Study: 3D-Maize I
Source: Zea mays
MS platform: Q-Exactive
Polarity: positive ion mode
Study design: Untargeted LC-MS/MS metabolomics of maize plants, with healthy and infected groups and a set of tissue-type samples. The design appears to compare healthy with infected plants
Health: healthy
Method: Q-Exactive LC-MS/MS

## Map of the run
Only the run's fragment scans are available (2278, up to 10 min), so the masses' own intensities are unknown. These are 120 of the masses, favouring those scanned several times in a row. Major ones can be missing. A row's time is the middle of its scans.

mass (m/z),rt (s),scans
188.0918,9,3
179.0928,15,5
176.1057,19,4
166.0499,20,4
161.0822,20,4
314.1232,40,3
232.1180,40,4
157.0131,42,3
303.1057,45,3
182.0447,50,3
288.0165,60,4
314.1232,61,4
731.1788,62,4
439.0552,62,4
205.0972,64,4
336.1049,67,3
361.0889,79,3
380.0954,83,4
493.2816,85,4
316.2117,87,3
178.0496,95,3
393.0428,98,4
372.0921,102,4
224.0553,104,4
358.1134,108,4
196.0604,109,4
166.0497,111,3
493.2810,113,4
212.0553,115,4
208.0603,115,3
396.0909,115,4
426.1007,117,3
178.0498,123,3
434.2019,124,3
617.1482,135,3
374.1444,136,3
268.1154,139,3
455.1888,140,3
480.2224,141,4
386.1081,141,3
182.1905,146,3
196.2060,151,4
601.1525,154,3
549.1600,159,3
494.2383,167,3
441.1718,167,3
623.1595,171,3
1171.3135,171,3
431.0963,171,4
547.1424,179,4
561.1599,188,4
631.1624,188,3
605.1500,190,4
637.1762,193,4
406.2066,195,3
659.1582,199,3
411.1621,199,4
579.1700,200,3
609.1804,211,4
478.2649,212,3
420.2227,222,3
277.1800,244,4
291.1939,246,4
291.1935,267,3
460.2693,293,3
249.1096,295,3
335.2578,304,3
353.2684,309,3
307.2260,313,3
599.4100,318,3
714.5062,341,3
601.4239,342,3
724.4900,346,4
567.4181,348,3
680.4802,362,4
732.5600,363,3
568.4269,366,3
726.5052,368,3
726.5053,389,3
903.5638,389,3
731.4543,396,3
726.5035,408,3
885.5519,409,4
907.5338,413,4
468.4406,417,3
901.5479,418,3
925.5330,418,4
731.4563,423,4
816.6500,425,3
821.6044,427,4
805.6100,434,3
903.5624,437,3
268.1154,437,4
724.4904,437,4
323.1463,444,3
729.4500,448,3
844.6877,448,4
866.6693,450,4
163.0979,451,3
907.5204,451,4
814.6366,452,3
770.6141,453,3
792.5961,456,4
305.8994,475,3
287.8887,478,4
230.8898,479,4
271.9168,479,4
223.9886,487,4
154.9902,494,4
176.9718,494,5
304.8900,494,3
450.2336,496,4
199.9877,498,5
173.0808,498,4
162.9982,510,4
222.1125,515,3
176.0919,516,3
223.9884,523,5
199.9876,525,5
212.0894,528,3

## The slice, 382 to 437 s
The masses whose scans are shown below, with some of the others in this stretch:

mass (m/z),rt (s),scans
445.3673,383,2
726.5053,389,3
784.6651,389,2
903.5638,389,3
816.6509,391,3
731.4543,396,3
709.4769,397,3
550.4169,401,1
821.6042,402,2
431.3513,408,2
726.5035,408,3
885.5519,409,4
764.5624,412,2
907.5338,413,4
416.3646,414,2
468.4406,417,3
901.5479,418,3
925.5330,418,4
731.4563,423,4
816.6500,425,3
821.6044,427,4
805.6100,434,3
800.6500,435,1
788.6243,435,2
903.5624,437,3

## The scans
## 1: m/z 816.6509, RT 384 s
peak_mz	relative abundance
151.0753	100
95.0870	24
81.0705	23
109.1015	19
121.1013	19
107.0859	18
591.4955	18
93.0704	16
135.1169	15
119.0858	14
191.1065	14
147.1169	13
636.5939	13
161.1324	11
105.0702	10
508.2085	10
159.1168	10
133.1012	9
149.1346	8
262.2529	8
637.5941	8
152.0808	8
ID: Tentatively the lipid HexCer 40:1;O4 (C46H89NO10, [M+H]+). A better scan would help confirm this.
Fragment ions:
  637.5941: C44H77O2+
  636.5939: C40H78NO4+
  262.2529: C18H32N+
  191.1065: C12H15O2+
  161.1324: C12H17+
  159.1168: C12H15+
  151.0753: C9H11O2+
  147.1169: C11H15+
  135.1169: C10H15+
  133.1012: C10H13+
  119.0858: C9H11+
  109.1015: C8H13+
  107.0859: C8H11+
  105.0702: C8H9+
  93.0704: C7H9+
  81.0705: C6H9+

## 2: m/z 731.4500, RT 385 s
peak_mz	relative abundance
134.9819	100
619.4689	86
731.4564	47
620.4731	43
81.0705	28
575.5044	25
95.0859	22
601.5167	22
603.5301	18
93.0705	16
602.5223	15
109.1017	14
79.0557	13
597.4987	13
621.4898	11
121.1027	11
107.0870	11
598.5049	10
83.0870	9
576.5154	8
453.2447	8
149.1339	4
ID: Low-mass fragments fit 109.1017 C8H13+, 95.0859 C7H11+, 93.0705 C7H9+, 81.0705 C6H9+.

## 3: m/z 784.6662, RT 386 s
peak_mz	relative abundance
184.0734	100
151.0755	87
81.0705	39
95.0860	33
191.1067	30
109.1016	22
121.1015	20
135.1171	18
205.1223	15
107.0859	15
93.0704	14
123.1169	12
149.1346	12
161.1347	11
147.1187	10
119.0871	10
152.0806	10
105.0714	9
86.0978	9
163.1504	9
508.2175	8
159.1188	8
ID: Low-mass fragments fit 135.1171 C10H15+, 123.1169 C9H15+, 109.1016 C8H13+, 107.0859 C8H11+, 95.0860 C7H11+, 93.0704 C7H9+, 81.0705 C6H9+.

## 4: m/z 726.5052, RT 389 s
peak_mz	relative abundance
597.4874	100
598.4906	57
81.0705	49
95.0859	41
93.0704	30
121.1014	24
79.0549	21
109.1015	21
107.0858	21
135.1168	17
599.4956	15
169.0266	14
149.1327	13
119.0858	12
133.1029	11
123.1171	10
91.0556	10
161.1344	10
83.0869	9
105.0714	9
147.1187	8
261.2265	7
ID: The ion is C38H74NNaO8P+. This ion alone may not settle the call.
Fragment ions:
  149.1327: C11H17+
  135.1168: C10H15+
  123.1171: C9H15+
  119.0858: C9H11+
  109.1015: C8H13+
  107.0858: C8H11+
  95.0859: C7H11+
  93.0704: C7H9+
  81.0705: C6H9+
  79.0549: C6H7+

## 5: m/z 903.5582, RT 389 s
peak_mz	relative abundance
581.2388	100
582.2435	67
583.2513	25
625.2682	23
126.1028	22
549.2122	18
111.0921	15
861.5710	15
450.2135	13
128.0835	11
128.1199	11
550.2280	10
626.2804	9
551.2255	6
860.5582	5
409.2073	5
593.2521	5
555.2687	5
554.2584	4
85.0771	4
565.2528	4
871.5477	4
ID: Low-mass fragments fit 126.1028 C6H12N3+, 111.0921 C6H11N2+.

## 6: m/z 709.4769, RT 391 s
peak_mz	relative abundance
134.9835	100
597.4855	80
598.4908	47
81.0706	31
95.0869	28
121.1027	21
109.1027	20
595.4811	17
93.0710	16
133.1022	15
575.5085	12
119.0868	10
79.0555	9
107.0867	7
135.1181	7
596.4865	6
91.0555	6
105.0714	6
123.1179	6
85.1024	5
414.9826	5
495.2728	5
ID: Likely formula C38H71O8P ([M+Na]+, ion C38H71NaO8P+). Class: Glycerophospholipids. A better scan would help confirm this.
Fragment ions:
  598.4908: C37H67NaO4+•
  595.4811: C34H69NaO4P+
  134.9835: C3H4O4P+
  133.1022: C10H13+
  123.1179: C9H15+
  81.0706: C6H9+
Structure candidates for C38H71O8P [M+Na]+, most likely first:
  CCCCCC=CCC=CCCCCCCCC(=O)OC(COC(=O)CCCCCCCCCCCCCCC)COP(=O)(O)OC 0.16
  CCCCCCC=CCC=CCCCCCCCC(=O)OC(COC(=O)CCCCCCCCCCCCCC)COP(=O)(O)OC 0.04
  CCCCC=CCC=CCCCCCCCC(=O)OC(COC(=O)CCCCCCCCCCCCCCCC)COP(=O)(O)OC 0.03
  CCCCCC=CCC=CCCCCCCCCCC(=O)OC(COC(=O)CCCCCCCCCCCCC)COP(=O)(O)OC 0.03
  CCCCCC=CCC=CCCCCCCCC(=O)OCC(COP(=O)(O)OC)OC(=O)CCCCCCCCCCCCCCC (in silico) 0.03
  none of these 0.71

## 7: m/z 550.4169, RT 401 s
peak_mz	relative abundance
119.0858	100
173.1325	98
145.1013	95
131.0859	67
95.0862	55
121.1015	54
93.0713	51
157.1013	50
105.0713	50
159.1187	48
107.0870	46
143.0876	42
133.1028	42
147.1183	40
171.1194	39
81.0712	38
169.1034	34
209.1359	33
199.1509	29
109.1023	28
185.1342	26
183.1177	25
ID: Low-mass fragments fit 173.1325 C13H17+, 157.1013 C12H13+, 145.1013 C11H13+, 131.0859 C10H11+, 119.0858 C9H11+, 95.0862 C7H11+.

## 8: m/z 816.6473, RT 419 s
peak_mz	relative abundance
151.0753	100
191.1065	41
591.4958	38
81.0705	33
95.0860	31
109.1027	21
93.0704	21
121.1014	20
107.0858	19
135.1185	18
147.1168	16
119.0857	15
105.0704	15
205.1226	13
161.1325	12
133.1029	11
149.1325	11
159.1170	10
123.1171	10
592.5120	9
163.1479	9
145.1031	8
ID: Low-mass fragments fit 163.1479 C12H19+, 161.1325 C12H17+, 159.1170 C12H15+, 149.1325 C11H17+, 147.1168 C11H15+, 123.1171 C9H15+, 119.0857 C9H11+, 107.0858 C8H11+, 105.0704 C8H9+, 95.0860 C7H11+, 93.0704 C7H9+, 81.0705 C6H9+.

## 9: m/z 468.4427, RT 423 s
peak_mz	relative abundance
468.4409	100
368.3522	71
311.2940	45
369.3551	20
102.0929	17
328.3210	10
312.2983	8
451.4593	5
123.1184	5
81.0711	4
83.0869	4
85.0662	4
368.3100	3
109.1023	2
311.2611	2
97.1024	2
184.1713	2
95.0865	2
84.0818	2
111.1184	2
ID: Tentatively CCCCCCCCCCCCCCCCCC(=O)OCCN1C(C)(C)CC(O)CC1(C)C or a related isomer (C29H57NO3, [M+H]+). A better scan would help confirm this.
Fragment ions:
  468.4409: C29H58NO3+ precursor
  368.3522: C23H46NO2+
  328.3210: C20H42NO2+
  311.2940: C20H39O2+

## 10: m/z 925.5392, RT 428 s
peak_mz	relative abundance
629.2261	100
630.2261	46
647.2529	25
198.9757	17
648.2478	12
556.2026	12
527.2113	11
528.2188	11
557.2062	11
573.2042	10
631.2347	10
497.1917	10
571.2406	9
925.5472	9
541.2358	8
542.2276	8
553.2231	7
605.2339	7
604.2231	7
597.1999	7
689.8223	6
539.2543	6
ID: Ion formula probably C55H74N4NaO7+. This ion alone may not settle the call.
Fragment ions:
  925.5472: C55H74N4NaO7+ precursor
  629.2261: C36H34N2NaO7+
  597.1999: C35H30N2NaO6+
  573.2042: C35H29N2O6+
  571.2406: C31H36N2NaO7+
  528.2188: C35H30NO4+
  527.2113: C35H29NO4+•

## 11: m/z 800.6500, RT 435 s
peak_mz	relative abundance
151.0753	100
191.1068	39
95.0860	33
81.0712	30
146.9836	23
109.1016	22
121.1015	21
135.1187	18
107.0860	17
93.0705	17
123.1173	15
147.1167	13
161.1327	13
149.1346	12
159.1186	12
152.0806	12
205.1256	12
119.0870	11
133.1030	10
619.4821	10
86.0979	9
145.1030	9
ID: Low-mass fragments fit 161.1327 C12H17+, 147.1167 C11H15+, 123.1173 C9H15+, 109.1016 C8H13+, 107.0860 C8H11+, 95.0860 C7H11+, 93.0705 C7H9+.

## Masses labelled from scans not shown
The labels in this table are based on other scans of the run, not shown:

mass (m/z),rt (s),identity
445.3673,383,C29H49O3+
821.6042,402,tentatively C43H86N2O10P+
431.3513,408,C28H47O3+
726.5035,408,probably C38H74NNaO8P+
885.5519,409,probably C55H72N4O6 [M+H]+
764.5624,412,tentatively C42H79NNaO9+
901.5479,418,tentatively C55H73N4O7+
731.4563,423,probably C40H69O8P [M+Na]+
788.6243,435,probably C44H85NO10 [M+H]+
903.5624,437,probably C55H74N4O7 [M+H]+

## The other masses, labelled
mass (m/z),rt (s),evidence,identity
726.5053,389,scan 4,probably C38H74NNaO8P+
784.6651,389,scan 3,no label
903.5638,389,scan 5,no label
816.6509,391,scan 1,"tentatively HexCer 40:1;O4, C46H89NO10 [M+H]+"
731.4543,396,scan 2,no label
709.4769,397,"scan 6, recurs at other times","probably C38H71O8P [M+Na]+ (perhaps background, or a peak's tail)"
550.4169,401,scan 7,no label
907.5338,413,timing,probably [M+Na]+ of the molecule that gives 885.5519 (C55H72N4O6)
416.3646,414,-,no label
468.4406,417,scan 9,"tentatively CCCCCCCCCCCCCCCCCC(=O)OCCN1C(C)(C)CC(O)CC1(C)C or an isomer, C29H57NO3 [M+H]+, usually a lab contaminant"
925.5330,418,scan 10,tentatively C55H74N4NaO7+
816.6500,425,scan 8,no label
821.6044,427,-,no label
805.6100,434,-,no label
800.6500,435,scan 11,no label

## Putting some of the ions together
- At 409 s, 2 masses probably come from one molecule, C55H72N4O6: 885.5519 [M+H]+ and 907.5338 [M+Na]+.